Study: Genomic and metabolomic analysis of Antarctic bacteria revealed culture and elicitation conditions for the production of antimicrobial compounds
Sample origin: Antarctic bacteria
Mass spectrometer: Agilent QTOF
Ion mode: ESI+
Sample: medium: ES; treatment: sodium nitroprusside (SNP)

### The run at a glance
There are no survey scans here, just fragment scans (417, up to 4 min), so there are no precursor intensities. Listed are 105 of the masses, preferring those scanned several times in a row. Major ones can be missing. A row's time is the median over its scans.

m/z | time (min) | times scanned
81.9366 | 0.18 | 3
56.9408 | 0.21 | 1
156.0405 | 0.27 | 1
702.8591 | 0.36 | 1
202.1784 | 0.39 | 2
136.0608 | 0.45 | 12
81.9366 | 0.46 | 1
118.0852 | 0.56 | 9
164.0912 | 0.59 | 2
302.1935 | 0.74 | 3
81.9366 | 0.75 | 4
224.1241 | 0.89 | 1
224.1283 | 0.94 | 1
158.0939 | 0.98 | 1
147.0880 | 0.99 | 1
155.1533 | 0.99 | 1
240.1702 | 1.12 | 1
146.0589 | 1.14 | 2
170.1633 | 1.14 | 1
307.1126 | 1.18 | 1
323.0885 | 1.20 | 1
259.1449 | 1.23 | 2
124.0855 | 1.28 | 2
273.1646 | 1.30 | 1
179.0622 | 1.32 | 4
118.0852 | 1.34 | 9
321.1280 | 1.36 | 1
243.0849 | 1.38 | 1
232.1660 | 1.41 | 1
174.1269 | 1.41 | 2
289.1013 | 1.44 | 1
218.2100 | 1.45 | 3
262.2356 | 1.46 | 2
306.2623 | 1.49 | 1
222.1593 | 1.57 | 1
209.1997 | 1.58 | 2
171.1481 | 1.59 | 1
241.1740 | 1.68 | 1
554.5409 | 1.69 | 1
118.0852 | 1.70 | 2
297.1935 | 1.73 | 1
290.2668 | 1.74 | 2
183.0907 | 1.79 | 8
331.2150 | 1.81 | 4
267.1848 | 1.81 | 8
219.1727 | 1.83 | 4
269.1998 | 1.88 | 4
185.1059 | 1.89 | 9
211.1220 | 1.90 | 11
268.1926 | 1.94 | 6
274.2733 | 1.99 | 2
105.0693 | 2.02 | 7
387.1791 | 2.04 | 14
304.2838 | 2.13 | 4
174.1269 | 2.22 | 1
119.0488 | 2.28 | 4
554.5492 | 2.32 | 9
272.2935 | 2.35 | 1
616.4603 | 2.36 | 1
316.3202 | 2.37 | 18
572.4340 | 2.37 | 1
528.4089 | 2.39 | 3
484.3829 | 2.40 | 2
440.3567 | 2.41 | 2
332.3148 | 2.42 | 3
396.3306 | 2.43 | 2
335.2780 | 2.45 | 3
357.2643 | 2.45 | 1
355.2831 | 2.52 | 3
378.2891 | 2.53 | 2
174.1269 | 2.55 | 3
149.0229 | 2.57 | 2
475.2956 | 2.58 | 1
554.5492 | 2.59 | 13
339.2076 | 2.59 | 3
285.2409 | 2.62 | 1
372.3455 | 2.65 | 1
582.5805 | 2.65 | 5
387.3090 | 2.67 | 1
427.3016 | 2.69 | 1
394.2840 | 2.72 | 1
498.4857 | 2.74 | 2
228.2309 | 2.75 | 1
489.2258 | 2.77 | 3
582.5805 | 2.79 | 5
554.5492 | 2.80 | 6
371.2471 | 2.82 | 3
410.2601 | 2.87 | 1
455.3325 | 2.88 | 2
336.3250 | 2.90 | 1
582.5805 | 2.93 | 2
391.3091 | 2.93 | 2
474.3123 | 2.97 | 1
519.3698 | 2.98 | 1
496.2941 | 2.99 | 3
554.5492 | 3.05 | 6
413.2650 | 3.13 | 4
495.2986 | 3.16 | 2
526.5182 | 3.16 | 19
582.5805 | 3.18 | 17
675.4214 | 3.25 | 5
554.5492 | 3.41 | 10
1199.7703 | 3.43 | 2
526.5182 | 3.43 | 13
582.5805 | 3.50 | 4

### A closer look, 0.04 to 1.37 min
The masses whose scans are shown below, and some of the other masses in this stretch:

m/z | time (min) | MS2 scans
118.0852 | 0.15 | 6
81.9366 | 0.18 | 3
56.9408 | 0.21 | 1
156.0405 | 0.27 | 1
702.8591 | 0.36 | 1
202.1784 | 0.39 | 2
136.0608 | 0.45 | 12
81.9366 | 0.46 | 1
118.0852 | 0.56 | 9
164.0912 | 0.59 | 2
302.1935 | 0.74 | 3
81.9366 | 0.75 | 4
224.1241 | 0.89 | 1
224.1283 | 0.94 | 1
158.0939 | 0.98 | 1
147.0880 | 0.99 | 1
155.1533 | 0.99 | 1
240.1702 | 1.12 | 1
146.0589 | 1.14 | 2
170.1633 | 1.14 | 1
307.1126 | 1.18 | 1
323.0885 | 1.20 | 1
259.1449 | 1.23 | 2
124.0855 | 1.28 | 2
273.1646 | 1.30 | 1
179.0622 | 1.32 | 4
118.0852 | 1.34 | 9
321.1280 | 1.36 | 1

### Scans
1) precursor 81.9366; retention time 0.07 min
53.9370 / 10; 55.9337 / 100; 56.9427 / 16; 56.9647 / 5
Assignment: Likely inorganic or metal-containing ion. Confidence 0.80.

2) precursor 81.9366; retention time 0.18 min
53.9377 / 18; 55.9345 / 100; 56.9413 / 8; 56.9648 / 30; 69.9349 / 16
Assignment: Likely inorganic or metal-containing ion. Confidence 0.80.

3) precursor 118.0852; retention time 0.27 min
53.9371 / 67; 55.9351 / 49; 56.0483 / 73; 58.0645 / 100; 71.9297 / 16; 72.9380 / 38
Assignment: Ion formula C5H12NO2+; adduct and structure open. A better scan would help confirm this. Confidence 0.97.
Assigned peaks:
  56.0483 = C3H6N+
  58.0645 = C3H8N+

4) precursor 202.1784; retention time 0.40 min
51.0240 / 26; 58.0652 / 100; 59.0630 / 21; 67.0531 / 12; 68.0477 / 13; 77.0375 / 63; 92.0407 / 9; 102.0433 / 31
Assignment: Ion formula C11H24NO2+; adduct and structure open. A better scan would help confirm this. Confidence 0.91.
Assigned peaks:
  51.0240 = C4H3+
  58.0652 = C3H8N+
  67.0531 = C5H7+
  68.0477 = C4H6N+
  77.0375 = C6H5+

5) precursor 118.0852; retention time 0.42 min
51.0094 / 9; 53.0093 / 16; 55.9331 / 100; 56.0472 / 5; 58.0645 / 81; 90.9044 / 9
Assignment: Ion formula probably C5H12NO2+. Much of the strong signal is not assigned to this ion.

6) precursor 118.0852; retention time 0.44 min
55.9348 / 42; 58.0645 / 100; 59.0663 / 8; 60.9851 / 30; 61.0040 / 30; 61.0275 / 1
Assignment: Ion formula C5H12NO2+; adduct and structure open. A better scan would help confirm this. Much of the strong signal is not assigned to this ion.

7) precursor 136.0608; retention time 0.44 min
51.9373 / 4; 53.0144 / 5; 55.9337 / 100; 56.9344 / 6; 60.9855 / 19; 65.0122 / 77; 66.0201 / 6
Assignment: Ion formula probably C5H6N5+. Much of the strong signal is not assigned to this ion.

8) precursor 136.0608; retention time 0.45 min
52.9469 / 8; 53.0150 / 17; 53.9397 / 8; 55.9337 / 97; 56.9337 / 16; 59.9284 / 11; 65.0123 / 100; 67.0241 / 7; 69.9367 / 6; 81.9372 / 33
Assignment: Ion formula probably C5H6N5+. Much of the strong signal is not assigned to this ion.

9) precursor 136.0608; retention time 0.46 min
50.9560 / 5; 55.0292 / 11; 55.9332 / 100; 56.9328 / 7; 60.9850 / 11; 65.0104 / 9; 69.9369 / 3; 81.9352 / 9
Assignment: Ion formula probably C5H6N5+. Much of the strong signal is not assigned to this ion.

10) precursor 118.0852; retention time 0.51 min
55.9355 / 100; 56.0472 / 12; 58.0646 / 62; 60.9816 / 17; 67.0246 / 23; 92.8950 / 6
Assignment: Ion formula probably C5H12NO2+. Much of the strong signal is not assigned to this ion.

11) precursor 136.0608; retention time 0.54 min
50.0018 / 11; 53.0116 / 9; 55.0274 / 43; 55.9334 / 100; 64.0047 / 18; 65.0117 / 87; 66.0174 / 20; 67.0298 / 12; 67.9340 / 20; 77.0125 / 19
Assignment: Ion formula C5H6N5+; adduct and structure open. Confidence 1.00.
Assigned peaks:
  50.0018 = C3N+
  53.0116 = C2HN2+
  55.0274 = C2H3N2+
  65.0117 = C3HN2+
  67.0298 = C3H3N2+
  77.0125 = C4HN2+

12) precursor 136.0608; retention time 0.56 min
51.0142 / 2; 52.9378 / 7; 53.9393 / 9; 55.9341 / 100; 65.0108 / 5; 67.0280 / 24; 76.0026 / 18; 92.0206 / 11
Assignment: Ion formula probably C5H6N5+. Much of the strong signal is not assigned to this ion.

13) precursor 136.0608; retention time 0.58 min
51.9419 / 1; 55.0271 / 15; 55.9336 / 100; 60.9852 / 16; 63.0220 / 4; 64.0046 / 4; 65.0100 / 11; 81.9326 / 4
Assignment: Ion formula probably C5H6N5+. Much of the strong signal is not assigned to this ion.

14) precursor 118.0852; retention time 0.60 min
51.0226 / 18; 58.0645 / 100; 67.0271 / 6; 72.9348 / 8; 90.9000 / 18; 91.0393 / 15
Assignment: Ion formula probably C5H12NO2+. Confidence 0.90.
Assigned peaks:
  51.0226 = C4H3+
  58.0645 = C3H8N+

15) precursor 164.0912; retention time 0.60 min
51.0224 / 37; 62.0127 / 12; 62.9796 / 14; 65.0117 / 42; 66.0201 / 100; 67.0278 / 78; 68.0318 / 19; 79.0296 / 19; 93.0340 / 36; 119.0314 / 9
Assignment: Likely 6-dimethylaminopurine, CN(C)c1ncnc2nc[nH]c12 (C7H9N5, [M+H]+). Confidence 0.83.
Assigned peaks:
  51.0224 = C4H3+
  65.0117 = C3HN2+
  67.0278 = C3H3N2+
  79.0296 = C4H3N2+
Ranked candidates for C7H9N5 [M+H]+:
  6-dimethylaminopurine, CN(C)c1ncnc2nc[nH]c12: 0.83
  something else: 0.17

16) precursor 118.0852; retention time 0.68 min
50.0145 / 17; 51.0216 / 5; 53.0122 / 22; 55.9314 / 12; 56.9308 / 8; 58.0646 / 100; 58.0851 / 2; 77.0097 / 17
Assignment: Ion formula probably C5H12NO2+. Confidence 0.81.
Assigned peaks:
  51.0216 = C4H3+
  58.0646 = C3H8N+

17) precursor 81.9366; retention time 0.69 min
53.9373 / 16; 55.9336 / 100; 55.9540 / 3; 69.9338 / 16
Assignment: Likely inorganic or metal-containing ion. Confidence 0.80.

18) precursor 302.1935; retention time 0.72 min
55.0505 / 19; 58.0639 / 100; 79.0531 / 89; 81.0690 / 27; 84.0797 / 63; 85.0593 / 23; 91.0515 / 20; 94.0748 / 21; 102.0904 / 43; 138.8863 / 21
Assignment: C15H28NO5+; most likely C15H27NO5 as [M+H]+. No structure assigned. Confidence 0.77.
Assigned peaks:
  58.0639 = C3H8N+
  79.0531 = C6H7+
  81.0690 = C6H9+
  84.0797 = C5H10N+
  102.0904 = C5H12NO+
Ranked candidates for C15H27NO5 [M+H]+:
  CC1(C)CC(OC(=O)CCC(=O)O)CC(C)(C)N1CCO: 0.11
  CC1(C)CC(O)CC(C)(C)N1CCOC(=O)CCC(=O)O: 0.04
  something else: 0.85

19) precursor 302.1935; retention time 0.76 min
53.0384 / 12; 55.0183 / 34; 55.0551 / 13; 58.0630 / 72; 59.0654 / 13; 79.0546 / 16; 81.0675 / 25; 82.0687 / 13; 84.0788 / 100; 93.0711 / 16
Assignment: Ion formula probably C15H28NO5+. A better scan would help confirm this.

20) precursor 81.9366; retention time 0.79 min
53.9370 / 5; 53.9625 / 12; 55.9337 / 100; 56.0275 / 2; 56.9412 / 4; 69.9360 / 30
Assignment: Likely inorganic or metal-containing ion. Confidence 0.80.

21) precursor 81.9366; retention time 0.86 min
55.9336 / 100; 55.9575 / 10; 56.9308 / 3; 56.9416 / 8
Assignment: Likely inorganic or metal-containing ion. Confidence 0.80.

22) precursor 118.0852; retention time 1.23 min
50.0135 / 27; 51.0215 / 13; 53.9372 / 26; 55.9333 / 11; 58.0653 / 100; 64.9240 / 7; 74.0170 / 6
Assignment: Ion formula probably C5H12NO2+. Confidence 0.56.
Assigned peaks:
  51.0215 = C4H3+
  58.0653 = C3H8N+

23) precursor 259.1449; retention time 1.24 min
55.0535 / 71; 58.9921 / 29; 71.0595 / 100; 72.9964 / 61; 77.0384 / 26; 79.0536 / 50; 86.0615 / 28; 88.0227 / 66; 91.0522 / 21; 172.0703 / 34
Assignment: Fragments with one fitting formula: 71.0595 C3H7N2+, 55.0535 C4H7+. Formula: undetermined. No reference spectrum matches.

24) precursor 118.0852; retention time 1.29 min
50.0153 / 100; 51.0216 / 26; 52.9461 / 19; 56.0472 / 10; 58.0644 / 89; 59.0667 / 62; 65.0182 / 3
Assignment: Ion formula probably C5H12NO2+. Confidence 0.56.
Assigned peaks:
  51.0216 = C4H3+
  58.0644 = C3H8N+

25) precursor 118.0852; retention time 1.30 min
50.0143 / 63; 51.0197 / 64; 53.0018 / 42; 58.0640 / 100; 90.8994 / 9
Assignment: Ion formula probably C5H12NO2+. Confidence 0.61.
Assigned peaks:
  53.0018 = C3HO+
  58.0640 = C3H8N+

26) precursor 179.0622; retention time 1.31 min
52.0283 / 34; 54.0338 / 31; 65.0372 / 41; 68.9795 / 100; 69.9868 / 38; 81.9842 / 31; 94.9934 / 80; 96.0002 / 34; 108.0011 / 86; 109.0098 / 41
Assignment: [M+H]+ of C9H10N2S; best candidate, uncertain: N,N-dimethyl-1,3-benzothiazol-2-amine, CN(C)c1nc2ccccc2s1. Confidence 0.61.
Assigned peaks:
  54.0338 = C3H4N+
  65.0372 = C5H5+
  68.9795 = C3HS+
  94.9934 = C5H3S+
  109.0098 = C6H5S+
Ranked candidates for C9H10N2S [M+H]+:
  N,N-dimethyl-1,3-benzothiazol-2-amine, CN(C)c1nc2ccccc2s1: 0.61
  something else: 0.39

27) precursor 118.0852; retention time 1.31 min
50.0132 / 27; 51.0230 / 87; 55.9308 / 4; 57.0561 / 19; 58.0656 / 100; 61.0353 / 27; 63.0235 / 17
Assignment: Ion formula C5H12NO2+; adduct and structure open. A better scan would help confirm this. Confidence 0.93.
Assigned peaks:
  51.0230 = C4H3+
  58.0656 = C3H8N+

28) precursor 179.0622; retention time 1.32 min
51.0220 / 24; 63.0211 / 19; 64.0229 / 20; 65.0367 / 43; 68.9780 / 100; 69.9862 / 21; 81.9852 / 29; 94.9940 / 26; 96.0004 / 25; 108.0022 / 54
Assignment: [M+H]+ of C9H10N2S; best candidate, uncertain: N,N-dimethyl-1,3-benzothiazol-2-amine, CN(C)c1nc2ccccc2s1. Confidence 0.60.
Assigned peaks:
  51.0220 = C4H3+
  63.0211 = C5H3+
  64.0229 = CH6NS+
  68.9780 = C3HS+
  94.9940 = C5H3S+
Ranked candidates for C9H10N2S [M+H]+:
  N,N-dimethyl-1,3-benzothiazol-2-amine, CN(C)c1nc2ccccc2s1: 0.60
  something else: 0.40

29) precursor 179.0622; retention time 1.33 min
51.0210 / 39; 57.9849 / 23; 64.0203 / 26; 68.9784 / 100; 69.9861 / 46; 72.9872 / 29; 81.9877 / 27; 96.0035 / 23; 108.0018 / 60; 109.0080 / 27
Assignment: Ion formula probably C9H11N2S+. Confidence 0.59.
Assigned peaks:
  64.0203 = CH6NS+
  68.9784 = C3HS+
Ranked candidates for C9H11N2S [M]+:
  3-propyl-1,2,3-benzothiadiazol-3-ium, CCC[n+]1nsc2ccccc21: 0.21
  something else: 0.79

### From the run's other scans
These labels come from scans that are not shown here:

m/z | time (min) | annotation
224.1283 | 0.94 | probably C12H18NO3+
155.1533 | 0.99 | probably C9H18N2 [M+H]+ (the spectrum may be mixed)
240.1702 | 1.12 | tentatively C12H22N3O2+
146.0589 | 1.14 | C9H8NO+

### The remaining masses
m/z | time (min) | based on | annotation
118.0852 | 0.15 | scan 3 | probably C5H12NO2+
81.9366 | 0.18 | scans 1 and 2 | probably an inorganic or metal-containing ion
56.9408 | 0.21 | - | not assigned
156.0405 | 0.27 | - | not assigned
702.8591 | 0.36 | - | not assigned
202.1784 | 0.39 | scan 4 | probably C11H24NO2+
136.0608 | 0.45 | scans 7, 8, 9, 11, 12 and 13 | tentatively C5H6N5+ (the spectrum may be mixed)
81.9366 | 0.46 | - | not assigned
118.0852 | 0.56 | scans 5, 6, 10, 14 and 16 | tentatively C5H12NO2+ (the spectrum may be mixed)
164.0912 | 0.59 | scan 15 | likely 6-dimethylaminopurine, C7H9N5 [M+H]+
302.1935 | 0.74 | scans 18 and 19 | probably C15H27NO5 [M+H]+
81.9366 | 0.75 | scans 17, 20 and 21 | probably an inorganic or metal-containing ion
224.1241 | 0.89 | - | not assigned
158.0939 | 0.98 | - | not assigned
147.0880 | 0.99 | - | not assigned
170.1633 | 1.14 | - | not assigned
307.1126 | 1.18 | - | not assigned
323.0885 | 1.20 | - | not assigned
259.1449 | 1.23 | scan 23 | not assigned
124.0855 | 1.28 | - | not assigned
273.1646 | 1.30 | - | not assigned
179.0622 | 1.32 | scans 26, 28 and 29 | tentatively N,N-dimethyl-1,3-benzothiazol-2-amine, C9H10N2S [M+H]+, usually a lab contaminant
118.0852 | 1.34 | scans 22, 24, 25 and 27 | tentatively C5H12NO2+
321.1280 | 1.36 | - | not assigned